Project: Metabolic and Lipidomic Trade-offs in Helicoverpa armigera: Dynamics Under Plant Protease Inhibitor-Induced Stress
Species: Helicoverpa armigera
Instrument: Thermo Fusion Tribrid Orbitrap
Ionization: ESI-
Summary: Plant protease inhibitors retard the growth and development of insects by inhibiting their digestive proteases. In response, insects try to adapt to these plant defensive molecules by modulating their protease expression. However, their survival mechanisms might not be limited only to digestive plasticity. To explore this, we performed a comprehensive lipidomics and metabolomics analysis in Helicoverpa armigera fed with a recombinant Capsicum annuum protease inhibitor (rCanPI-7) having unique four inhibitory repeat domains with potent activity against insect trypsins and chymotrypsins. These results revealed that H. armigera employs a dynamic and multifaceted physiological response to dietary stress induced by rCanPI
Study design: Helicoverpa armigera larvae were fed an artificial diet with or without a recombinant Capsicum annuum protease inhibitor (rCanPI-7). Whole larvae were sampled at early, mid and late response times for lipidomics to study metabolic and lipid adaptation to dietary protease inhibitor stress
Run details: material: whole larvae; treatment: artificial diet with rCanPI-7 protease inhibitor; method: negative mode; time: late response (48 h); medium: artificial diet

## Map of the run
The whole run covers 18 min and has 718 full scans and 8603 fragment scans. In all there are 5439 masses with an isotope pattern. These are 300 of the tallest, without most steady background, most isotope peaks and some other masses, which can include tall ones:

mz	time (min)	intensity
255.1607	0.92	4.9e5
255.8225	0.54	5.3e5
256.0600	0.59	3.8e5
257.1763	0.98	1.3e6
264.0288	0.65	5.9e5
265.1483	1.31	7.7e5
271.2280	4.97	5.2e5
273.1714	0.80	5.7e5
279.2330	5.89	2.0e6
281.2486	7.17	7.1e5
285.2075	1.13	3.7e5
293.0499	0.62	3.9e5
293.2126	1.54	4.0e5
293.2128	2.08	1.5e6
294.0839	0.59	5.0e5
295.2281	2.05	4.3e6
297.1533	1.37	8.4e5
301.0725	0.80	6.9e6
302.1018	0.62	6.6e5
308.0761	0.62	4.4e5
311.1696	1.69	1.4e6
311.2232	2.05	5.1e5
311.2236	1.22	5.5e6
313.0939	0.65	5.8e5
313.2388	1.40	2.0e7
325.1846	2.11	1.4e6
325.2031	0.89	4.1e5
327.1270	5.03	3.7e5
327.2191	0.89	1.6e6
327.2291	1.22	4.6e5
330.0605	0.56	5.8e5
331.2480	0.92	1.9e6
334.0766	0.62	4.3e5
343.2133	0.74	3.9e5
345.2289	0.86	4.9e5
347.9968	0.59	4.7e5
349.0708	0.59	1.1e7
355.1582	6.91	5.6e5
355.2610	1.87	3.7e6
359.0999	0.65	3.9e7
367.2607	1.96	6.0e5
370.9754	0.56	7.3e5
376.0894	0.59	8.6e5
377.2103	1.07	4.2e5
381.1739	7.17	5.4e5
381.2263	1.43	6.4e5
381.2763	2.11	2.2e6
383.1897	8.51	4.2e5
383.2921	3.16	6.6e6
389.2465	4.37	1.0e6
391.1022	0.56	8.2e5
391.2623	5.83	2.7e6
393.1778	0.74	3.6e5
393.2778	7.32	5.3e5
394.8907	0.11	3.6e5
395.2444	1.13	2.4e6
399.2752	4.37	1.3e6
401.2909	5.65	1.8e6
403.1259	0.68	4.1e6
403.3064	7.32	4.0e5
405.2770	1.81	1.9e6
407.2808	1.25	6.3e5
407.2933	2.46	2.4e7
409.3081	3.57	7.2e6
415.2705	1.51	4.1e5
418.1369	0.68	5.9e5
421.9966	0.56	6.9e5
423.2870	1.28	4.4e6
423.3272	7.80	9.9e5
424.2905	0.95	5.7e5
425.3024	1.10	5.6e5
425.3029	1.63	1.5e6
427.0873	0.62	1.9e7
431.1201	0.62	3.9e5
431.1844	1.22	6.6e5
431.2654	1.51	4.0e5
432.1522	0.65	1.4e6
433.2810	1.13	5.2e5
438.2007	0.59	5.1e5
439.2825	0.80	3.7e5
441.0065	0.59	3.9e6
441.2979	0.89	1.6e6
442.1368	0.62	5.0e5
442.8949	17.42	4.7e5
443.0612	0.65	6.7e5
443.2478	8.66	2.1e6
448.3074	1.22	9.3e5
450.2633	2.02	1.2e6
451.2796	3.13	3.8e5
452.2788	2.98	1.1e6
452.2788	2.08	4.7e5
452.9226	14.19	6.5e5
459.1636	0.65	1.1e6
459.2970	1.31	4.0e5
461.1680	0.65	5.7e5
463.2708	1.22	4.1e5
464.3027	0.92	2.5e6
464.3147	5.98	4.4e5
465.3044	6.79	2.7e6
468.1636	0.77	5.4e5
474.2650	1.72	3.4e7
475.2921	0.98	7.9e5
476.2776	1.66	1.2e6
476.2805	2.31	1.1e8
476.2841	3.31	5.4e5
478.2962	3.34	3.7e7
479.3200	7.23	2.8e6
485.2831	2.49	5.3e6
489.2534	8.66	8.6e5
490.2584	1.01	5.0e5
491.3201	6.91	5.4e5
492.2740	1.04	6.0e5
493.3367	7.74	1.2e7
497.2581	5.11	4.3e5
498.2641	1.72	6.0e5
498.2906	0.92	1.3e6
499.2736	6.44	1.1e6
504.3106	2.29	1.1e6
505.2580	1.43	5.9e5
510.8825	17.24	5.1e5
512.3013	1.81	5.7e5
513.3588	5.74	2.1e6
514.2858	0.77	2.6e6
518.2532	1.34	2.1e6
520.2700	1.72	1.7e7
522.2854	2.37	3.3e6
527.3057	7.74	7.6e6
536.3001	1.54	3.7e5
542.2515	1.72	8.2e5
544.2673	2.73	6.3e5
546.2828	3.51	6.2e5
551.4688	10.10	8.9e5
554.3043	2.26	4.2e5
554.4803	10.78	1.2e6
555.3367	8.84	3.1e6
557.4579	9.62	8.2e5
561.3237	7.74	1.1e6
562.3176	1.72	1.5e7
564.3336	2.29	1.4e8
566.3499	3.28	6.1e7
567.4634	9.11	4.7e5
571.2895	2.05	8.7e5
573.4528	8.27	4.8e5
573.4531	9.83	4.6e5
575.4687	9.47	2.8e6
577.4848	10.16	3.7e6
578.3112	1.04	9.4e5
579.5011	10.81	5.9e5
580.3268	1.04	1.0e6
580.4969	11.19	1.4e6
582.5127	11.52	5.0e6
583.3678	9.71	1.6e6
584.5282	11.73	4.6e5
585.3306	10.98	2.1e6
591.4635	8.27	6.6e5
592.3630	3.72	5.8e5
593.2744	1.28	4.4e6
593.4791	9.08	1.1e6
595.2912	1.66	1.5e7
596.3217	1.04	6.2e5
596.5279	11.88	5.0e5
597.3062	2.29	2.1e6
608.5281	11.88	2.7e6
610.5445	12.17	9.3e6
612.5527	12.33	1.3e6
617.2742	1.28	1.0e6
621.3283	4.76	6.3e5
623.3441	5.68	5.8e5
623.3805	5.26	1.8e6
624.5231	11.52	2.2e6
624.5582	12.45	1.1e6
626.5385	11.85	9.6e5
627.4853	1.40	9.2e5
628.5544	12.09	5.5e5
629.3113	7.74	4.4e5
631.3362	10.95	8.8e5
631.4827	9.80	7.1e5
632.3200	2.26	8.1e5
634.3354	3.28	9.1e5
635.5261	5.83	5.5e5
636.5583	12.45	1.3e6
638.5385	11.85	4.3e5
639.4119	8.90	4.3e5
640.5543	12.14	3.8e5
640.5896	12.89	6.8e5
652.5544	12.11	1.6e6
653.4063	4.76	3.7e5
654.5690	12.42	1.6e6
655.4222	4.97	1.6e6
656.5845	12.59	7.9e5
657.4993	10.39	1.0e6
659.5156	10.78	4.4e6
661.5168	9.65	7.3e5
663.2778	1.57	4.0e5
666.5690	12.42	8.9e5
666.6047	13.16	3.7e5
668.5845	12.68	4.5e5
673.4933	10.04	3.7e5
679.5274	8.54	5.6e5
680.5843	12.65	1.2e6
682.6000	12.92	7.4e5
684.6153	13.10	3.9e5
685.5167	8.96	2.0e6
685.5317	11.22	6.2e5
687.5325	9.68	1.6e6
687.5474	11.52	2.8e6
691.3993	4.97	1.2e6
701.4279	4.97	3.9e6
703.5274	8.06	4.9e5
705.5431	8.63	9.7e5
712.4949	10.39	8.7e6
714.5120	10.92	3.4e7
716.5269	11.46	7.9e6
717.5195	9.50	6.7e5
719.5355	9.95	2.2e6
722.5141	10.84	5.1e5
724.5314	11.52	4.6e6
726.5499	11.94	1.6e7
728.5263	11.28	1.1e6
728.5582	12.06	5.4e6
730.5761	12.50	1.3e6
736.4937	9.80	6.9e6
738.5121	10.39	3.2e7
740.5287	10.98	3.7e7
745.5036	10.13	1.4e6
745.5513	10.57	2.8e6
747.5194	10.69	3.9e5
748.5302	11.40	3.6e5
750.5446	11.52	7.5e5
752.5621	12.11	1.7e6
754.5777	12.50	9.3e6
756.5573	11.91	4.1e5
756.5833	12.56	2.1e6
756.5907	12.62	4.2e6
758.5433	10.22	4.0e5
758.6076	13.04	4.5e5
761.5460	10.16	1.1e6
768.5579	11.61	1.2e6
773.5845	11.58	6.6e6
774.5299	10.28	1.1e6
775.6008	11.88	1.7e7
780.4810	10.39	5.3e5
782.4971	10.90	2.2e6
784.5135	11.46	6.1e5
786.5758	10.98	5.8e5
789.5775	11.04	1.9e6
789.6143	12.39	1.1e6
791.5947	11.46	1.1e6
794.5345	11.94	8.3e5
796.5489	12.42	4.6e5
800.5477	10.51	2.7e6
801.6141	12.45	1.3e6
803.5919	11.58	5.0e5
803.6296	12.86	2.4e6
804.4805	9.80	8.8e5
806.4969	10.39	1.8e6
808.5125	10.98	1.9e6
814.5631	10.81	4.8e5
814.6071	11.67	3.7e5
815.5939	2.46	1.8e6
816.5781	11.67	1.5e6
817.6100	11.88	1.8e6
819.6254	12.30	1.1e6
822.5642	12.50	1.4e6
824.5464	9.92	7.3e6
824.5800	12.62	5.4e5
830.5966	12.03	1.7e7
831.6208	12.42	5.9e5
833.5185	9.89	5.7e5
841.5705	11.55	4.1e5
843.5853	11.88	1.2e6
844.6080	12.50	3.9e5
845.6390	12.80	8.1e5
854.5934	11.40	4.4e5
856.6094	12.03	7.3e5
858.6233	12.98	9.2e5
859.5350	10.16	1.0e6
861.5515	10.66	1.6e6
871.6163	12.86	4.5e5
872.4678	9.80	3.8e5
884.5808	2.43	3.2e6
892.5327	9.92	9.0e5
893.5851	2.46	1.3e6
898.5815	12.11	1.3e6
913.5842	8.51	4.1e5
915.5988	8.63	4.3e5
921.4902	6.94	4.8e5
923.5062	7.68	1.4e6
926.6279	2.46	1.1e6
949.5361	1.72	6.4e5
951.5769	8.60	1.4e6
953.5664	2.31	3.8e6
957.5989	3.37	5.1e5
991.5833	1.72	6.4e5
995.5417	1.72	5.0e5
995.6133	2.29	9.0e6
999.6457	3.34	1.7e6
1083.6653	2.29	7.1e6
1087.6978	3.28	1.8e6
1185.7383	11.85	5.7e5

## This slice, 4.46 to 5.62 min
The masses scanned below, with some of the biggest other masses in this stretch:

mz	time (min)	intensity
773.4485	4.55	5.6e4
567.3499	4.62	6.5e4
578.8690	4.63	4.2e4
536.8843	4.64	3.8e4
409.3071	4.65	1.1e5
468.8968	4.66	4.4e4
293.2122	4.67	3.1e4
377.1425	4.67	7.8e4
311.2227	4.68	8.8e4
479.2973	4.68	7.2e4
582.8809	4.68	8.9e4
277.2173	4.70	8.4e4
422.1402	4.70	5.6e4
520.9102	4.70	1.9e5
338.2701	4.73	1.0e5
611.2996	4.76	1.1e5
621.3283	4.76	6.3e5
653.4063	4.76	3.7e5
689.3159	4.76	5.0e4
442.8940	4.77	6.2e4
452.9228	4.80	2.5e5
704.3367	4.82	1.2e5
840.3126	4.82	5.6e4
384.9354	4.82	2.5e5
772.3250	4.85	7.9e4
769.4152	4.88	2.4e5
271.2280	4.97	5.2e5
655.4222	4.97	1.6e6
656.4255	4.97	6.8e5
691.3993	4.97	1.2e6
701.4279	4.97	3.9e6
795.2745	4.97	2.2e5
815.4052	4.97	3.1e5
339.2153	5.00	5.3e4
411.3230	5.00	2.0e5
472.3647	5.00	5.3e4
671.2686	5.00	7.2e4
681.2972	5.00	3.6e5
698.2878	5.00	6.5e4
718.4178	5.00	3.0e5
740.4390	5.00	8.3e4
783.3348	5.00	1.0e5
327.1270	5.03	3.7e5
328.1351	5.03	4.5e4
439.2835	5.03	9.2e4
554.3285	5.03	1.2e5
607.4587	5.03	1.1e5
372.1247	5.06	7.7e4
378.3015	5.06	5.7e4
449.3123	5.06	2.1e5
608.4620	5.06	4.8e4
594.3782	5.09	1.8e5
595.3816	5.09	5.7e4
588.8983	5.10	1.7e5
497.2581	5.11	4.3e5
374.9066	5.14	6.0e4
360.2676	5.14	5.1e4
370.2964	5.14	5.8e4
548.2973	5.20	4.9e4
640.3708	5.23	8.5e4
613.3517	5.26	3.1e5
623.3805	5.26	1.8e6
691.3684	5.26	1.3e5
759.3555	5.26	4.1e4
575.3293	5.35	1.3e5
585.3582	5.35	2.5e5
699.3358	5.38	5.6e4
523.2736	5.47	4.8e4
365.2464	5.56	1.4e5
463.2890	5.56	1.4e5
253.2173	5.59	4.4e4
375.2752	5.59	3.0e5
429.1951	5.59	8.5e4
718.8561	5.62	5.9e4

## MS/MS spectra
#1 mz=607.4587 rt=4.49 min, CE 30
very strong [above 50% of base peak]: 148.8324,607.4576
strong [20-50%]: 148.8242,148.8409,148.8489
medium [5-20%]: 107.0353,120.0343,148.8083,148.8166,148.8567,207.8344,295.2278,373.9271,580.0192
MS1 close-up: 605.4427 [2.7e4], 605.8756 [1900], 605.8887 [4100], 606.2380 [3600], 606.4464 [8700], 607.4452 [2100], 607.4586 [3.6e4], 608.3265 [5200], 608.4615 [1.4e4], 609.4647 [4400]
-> Tentative composition C36H63O7-. A better scan would help confirm this. Some main peaks are unassigned, so the spectrum may be mixed.

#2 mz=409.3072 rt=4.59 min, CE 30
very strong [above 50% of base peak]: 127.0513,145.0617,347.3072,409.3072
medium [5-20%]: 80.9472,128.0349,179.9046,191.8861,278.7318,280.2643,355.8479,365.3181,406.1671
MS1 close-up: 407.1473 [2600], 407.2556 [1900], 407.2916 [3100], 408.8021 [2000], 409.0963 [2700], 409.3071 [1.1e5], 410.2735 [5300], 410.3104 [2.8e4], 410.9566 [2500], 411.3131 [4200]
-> A weak lead: FA 18:1 amide of glutamine, C23H42N2O4, [M-H]-. Confidence 0.60.
Peak assignments:
409.3072 = C23H41N2O4- (precursor)
365.3181 = C22H41N2O2- (CO2 lost)
347.3072 = C22H39N2O- (CH2O3 lost)
280.2643 = C18H34NO- (C5H7NO3 lost)
145.0617 = C5H9N2O3-
128.0349 = C5H6NO3-
127.0513 = C5H7N2O2-

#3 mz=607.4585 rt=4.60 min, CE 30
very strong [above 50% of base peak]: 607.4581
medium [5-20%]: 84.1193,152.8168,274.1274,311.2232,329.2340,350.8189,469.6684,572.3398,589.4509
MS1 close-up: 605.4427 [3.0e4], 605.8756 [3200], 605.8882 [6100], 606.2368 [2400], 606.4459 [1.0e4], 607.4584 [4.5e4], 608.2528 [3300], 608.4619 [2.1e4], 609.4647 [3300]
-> Tentative composition C36H63O7-.

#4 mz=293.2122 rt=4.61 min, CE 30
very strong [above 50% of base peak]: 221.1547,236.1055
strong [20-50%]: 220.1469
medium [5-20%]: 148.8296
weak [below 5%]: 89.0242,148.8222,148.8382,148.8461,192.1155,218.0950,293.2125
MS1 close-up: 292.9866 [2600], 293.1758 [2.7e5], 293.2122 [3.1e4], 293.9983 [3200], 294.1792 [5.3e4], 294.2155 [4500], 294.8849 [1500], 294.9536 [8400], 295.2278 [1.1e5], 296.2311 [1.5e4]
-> Ion C18H29O3-, likely [M-H]- of C18H30O3; structure open. Confidence 0.96.
Peak assignments:
293.2125 = C18H29O3- (precursor)
221.1547 = C14H21O2- (C4H8O lost)
220.1469 = C14H20O2-•

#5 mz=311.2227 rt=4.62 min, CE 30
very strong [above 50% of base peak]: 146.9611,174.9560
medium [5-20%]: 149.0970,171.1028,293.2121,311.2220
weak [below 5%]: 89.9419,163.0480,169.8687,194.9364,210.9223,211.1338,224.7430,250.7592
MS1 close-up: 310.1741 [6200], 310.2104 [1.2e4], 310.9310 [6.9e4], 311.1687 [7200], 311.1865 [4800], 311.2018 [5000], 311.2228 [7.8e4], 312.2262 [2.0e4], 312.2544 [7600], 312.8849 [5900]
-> Tentative composition C18H31O4-. Some main peaks are unassigned, so the spectrum may be mixed. The spectrum may be mixed.

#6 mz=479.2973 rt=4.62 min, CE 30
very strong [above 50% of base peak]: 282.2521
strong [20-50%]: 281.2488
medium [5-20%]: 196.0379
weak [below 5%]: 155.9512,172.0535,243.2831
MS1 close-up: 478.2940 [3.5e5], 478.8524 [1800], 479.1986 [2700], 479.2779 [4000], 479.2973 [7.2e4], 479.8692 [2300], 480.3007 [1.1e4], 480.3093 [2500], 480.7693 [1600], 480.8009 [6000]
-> Composition C23H45NO7P-; not identified further. What was isolated is the M+1 isotope of that ion.

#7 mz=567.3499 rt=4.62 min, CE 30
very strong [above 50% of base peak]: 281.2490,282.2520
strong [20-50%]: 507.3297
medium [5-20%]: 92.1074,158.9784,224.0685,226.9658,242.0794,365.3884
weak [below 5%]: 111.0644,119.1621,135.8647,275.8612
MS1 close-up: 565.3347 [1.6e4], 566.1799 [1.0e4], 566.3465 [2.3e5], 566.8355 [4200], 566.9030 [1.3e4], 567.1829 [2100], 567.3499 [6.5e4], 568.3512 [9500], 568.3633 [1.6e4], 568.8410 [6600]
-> Composition C27H53NO9P-; not identified further. What was isolated is the M+1 isotope of that ion.

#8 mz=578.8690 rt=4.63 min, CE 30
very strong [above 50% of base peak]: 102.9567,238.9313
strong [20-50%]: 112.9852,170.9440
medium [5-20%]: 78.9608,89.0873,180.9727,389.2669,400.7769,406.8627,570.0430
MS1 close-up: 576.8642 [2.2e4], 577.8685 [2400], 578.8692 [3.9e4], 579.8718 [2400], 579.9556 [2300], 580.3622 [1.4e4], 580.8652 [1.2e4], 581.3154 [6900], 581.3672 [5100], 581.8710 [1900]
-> Likely inorganic or metal-containing ion. Confidence 0.80.

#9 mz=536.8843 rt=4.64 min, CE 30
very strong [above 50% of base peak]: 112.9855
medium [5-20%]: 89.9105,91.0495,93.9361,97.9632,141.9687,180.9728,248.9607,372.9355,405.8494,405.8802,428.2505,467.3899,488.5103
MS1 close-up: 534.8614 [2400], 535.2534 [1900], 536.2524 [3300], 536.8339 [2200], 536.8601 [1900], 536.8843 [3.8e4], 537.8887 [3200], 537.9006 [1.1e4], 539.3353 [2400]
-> Likely inorganic or metal-containing ion. Confidence 0.80.

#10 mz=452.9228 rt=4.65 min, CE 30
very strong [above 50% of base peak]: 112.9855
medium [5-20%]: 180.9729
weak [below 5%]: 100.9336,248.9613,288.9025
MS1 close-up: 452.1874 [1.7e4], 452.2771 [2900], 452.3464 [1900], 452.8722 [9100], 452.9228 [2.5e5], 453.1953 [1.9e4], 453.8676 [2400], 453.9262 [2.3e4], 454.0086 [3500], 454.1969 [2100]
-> Likely inorganic or metal-containing ion. Confidence 0.80.

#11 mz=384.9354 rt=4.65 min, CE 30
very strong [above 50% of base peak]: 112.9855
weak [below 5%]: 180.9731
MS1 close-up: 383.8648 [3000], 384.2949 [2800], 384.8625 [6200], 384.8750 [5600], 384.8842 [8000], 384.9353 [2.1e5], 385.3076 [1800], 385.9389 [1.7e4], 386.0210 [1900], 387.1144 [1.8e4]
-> Likely salt cluster ion: C6O6F9Na2-. Confidence 0.96.

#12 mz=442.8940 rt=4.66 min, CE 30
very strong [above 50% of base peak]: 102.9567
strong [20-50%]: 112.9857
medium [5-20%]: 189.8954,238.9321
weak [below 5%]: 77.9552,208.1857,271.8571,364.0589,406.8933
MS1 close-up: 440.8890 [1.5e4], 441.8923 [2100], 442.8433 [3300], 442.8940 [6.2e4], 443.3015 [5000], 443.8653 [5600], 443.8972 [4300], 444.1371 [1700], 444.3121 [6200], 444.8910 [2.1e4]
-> Likely inorganic or metal-containing ion. Confidence 0.80.

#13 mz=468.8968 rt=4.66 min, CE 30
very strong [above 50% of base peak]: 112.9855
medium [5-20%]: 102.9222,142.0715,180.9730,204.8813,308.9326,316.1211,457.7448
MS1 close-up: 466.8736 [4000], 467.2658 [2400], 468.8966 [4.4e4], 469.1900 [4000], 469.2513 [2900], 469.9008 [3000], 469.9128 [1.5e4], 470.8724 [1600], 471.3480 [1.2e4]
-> Likely inorganic or metal-containing ion. Confidence 0.65.

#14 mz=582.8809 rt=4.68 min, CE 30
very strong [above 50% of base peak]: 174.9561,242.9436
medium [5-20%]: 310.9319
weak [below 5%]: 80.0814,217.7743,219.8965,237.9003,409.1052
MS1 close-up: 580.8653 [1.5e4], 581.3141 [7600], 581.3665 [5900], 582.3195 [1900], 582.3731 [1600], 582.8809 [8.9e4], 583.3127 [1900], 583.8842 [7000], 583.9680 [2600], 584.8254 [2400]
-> Likely inorganic or metal-containing ion. Confidence 0.80.

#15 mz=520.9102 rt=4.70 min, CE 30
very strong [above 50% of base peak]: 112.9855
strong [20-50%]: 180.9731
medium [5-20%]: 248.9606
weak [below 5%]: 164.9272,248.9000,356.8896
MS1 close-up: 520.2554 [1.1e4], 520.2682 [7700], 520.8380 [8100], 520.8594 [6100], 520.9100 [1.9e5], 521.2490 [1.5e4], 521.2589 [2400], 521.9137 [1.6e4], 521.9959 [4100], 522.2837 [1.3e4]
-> Likely inorganic or metal-containing ion. Confidence 0.80.

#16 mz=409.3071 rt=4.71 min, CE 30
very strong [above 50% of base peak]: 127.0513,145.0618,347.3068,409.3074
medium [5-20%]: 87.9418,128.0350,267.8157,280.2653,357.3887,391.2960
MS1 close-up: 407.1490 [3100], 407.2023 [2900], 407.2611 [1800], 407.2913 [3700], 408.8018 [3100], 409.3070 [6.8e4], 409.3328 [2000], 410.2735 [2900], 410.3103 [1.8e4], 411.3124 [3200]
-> A weak lead: FA 18:1 amide of glutamine, C23H42N2O4, [M-H]-. Confidence 0.60.
Peak assignments:
409.3074 = C23H41N2O4- (precursor)
391.2960 = C23H39N2O3- (H2O lost)
347.3068 = C22H39N2O- (CH2O3 lost)
280.2653 = C18H34NO- (C5H7NO3 lost)
145.0618 = C5H9N2O3-
128.0350 = C5H6NO3-
127.0513 = C5H7N2O2-

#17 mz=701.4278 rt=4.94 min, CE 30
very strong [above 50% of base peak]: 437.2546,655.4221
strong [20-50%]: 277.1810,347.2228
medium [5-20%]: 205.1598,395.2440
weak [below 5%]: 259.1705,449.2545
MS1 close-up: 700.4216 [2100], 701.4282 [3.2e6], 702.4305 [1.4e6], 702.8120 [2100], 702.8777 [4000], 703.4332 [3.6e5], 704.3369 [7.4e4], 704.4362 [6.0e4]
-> Composition C40H61O10-; not identified further. Confidence 0.98.
Peak assignments:
655.4221 = C39H59O8- (CH2O2 lost)
437.2546 = C24H37O7-
395.2440 = C22H35O6-
347.2228 = C21H31O4-
277.1810 = C17H25O3-
205.1598 = C14H21O-

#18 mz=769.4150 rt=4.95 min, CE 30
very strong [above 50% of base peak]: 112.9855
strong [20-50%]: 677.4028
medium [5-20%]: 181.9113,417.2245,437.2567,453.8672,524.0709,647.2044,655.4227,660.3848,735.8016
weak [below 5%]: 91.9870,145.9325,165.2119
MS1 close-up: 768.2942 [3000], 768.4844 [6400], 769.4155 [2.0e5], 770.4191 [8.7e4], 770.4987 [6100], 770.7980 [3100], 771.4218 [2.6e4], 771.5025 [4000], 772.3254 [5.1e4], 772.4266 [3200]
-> Elutes with scan 17, and together they fit one molecule, C39H60O8, as [M+HCOO]- there and [M+HCOO+HCOONa]- here. From this scan alone: Composition C41H60F3O10-; not identified further. Confidence 0.98. Class: Benzene and substituted derivatives. Another ion of the same compound would help confirm this.
Peak assignments:
112.9855 = C2F3O2-

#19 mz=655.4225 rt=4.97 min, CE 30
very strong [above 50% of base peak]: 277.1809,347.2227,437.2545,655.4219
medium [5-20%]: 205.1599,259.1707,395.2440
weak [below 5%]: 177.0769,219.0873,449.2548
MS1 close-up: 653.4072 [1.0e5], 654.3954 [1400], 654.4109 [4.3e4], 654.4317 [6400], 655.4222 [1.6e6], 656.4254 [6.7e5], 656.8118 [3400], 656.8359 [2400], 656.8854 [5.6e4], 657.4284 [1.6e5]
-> Appears at about the same time as scan 17, and the two masses fit one molecule, C39H60O8, as [M+HCOO]- there and [M-H]- here. The ion is then C39H59O8-.
Peak assignments:
655.4219 = C39H59O8- (precursor)
449.2548 = C25H37O7-
437.2545 = C24H37O7-
395.2440 = C22H35O6-
347.2227 = C21H31O4-
277.1809 = C17H25O3-
259.1707 = C17H23O2-
219.0873 = C9H15O6-
205.1599 = C14H21O-
177.0769 = C7H13O5-
Chance of each structure for C39H60O8 [M-H]-:
CC(C)(C)c1cc(CCC(=O)OCC(CO)(CO)COC(=O)CCc2cc(C(C)(C)C)c(O)c(C(C)(C)C)c2)cc(C(C)(C)C)c1O (0.55)
not listed (0.45)

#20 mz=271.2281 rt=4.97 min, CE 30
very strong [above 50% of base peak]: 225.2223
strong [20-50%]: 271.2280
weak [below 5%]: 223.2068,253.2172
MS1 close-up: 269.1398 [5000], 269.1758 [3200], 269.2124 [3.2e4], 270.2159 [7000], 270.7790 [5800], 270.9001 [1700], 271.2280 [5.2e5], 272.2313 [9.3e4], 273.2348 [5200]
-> Composition C16H31O3-; not identified further. Confidence 1.00. Class: Fatty Acyls.
Peak assignments:
271.2280 = C16H31O3- (precursor)
225.2223 = C15H29O- (CH2O2 lost)

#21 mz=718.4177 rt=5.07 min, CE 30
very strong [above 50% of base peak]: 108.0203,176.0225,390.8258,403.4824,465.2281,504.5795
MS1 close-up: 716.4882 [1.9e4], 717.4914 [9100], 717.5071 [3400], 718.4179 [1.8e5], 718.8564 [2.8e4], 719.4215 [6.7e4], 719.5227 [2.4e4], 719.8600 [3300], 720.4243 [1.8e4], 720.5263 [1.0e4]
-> Comes out with scan 19, and together they fit one molecule, C39H60O8, as [M-H]- there and [M+NO3]- here. Going by this scan only: Tentatively Carfilzomib, CC(C)CC(NC(=O)C(CCc1ccccc1)NC(=O)CN1CCOCC1)C(=O)NC(Cc1ccccc1)C(=O)NC(CC(C)C)C(=O)C1(C)CO1 or a related isomer (C40H57N5O7, [M-H]-). Confidence 0.53.
Peak assignments:
465.2281 = C28H33O6-
108.0203 = C4H2N3O-

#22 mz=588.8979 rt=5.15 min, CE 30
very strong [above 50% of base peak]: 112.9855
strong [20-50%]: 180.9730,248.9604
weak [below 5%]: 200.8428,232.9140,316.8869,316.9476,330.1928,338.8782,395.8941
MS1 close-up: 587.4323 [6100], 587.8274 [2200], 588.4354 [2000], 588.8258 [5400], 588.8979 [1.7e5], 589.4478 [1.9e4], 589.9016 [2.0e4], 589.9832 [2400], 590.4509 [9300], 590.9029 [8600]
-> Likely inorganic or metal-containing ion. Confidence 0.80.

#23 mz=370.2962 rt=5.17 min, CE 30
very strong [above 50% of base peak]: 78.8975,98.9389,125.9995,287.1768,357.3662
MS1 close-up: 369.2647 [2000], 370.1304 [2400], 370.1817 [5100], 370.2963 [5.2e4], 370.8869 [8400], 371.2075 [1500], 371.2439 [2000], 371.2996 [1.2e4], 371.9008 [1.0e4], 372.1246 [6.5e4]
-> Tentative composition C21H40NO4-. Some main peaks are unassigned, so the spectrum may be mixed.

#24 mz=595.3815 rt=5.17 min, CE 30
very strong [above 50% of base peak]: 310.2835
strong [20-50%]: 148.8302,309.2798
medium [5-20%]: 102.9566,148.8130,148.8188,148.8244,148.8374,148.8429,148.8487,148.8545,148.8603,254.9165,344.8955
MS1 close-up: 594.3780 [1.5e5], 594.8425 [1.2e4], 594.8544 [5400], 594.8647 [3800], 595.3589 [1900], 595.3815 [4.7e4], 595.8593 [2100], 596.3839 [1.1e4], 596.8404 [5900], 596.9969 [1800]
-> Composition C29H57NO9P-; not identified further. What was isolated is the M+1 isotope of that ion.

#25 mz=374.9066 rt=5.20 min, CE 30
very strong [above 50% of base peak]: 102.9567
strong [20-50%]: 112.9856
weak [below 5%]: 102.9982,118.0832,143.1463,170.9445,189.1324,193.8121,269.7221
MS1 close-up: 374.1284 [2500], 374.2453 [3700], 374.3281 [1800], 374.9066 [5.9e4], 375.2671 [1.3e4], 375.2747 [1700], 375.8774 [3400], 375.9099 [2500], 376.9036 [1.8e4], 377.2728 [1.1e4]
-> Likely salt cluster ion: C5H5O10ClNa5-. Confidence 0.97.

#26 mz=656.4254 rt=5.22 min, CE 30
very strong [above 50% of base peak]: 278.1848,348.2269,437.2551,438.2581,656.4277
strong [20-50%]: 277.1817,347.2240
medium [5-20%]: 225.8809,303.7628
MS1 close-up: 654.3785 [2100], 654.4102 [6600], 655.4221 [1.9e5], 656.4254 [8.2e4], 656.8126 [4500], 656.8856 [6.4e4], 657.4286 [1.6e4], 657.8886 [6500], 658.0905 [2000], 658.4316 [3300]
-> Composition C39H59O8-; not identified further. What was isolated is the M+1 isotope of that ion.

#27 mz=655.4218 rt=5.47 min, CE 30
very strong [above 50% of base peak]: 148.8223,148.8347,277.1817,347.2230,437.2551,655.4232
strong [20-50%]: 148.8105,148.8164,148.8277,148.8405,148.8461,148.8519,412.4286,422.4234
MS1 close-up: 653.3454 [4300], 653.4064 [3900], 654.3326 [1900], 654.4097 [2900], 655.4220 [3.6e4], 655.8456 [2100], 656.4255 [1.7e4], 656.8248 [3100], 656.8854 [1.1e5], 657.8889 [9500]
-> This mass peaks at the same time as that of scan 17, and together they fit one molecule, C39H60O8, as [M+HCOO]- there and [M-H]- here. So this ion is probably C39H59O8-.

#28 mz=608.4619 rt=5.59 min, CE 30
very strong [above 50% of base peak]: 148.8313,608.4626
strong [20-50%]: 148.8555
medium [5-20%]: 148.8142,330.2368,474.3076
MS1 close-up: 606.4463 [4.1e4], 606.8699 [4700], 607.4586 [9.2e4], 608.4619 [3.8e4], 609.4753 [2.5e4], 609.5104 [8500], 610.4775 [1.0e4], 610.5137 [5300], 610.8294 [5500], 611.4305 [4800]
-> Composition C36H63O7-; not identified further. What was isolated is the M+1 isotope of that ion.

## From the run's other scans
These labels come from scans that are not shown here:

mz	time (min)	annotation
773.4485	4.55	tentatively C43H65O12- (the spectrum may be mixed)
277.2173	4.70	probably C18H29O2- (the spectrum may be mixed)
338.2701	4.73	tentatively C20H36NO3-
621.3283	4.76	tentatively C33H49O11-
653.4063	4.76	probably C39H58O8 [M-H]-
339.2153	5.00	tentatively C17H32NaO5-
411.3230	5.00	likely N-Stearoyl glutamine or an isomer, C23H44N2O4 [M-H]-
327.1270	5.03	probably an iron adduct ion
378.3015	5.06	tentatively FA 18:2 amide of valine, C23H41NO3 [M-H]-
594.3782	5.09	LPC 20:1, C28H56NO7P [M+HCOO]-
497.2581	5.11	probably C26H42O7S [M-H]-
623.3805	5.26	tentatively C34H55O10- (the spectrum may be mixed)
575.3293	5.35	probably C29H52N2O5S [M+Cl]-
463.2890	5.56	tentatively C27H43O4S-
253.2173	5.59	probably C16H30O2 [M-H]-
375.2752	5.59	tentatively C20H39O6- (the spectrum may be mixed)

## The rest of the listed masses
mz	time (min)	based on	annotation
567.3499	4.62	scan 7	perhaps an isotope peak of C27H53NO9P-
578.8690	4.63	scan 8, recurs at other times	probably an inorganic or metal-containing ion (perhaps background, or a peak's tail)
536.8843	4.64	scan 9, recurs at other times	probably an inorganic or metal-containing ion (perhaps background, or a peak's tail)
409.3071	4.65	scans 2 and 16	tentatively FA 18:1 amide of glutamine, C23H42N2O4 [M-H]-
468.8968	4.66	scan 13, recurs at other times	probably an inorganic or metal-containing ion (perhaps background, or a peak's tail)
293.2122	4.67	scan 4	probably C18H30O3 [M-H]-
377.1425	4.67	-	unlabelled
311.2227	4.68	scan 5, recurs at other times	tentatively C18H31O4- (the spectrum may be mixed) (perhaps background, or a peak's tail)
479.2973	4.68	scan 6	perhaps an isotope peak of C23H45NO7P-
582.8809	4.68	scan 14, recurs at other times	probably an inorganic or metal-containing ion (perhaps background, or a peak's tail)
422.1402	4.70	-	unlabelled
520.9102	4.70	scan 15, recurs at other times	probably an inorganic or metal-containing ion (perhaps background, or a peak's tail)
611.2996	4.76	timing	probably [M+Cl]- of the molecule that gives 621.3283 (tentatively C32H48O9)
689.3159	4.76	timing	probably [M+HCOO+HCOONa]- of the molecule that gives 621.3283 (tentatively C32H48O9)
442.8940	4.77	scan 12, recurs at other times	probably an inorganic or metal-containing ion (perhaps background, or a peak's tail)
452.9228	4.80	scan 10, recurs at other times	probably an inorganic or metal-containing ion (perhaps background, or a peak's tail)
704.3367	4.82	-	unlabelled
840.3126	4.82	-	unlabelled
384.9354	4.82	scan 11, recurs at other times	probably a salt cluster ion (perhaps background, or a peak's tail)
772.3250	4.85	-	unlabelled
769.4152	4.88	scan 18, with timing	probably [M+CF3COO]- of the molecule that gives 655.4222 (C39H60O8)
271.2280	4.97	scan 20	C16H31O3-
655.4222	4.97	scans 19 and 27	probably C39H60O8 [M-H]-
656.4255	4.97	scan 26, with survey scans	probably an isotope peak of 655.4222
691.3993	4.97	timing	probably [M+Cl]- of the molecule that gives 655.4222 (C39H60O8)
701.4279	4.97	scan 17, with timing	probably [M+HCOO]- of the molecule that gives 655.4222 (C39H60O8)
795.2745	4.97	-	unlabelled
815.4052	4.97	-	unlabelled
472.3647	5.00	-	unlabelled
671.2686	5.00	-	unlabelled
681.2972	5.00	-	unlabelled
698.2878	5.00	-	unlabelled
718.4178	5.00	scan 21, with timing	tentatively Carfilzomib or an isomer, C40H57N5O7 [M-H]-, though it may just be [M+NO3]- of the molecule that gives 655.4222 (C39H60O8)
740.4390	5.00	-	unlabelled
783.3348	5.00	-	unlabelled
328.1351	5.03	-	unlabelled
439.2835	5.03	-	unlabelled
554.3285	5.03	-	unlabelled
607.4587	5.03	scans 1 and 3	tentatively C36H63O7- (the spectrum may be mixed)
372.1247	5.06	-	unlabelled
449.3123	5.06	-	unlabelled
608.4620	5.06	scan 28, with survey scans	probably an isotope peak of 607.4587
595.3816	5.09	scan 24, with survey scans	probably an isotope peak of 594.3782
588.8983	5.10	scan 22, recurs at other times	probably an inorganic or metal-containing ion (perhaps background, or a peak's tail)
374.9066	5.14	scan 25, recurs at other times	probably a salt cluster ion (perhaps background, or a peak's tail)
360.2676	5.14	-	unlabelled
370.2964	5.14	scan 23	tentatively C21H40NO4- (the spectrum may be mixed)
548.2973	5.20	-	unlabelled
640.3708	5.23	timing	probably [M+NO3]- of the molecule that gives 623.3805 (tentatively C33H54O8)
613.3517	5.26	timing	probably [M+Cl]- of the molecule that gives 623.3805 (tentatively C33H54O8)
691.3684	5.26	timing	probably [M+HCOO+HCOONa]- of the molecule that gives 623.3805 (tentatively C33H54O8)
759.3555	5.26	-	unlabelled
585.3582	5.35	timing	probably [M+HCOO]- of the molecule that gives 575.3293 (C29H52N2O5S)
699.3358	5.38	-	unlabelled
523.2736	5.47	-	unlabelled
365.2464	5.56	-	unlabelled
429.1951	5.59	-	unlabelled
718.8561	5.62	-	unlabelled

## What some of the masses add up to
- At 4.76 min, 3 masses probably come from one molecule, C32H48O9: 621.3283 [M+HCOO]-, 611.2996 [M+Cl]- and 689.3159 [M+HCOO+HCOONa]-.
- At 4.97 min, 4 masses probably come from one molecule, C39H60O8: 655.4222 [M-H]-, 701.4279 [M+HCOO]-, 691.3993 [M+Cl]- and 769.4152 [M+CF3COO]-.
- At 5.26 min, 4 masses probably come from one molecule, C33H54O8: 623.3805 [M+HCOO]-, 613.3517 [M+Cl]-, 640.3708 [M+NO3]- and 691.3684 [M+HCOO+HCOONa]-.
- At 5.35 min, 2 masses probably come from one molecule, C29H52N2O5S: 575.3293 [M+Cl]- and 585.3582 [M+HCOO]-.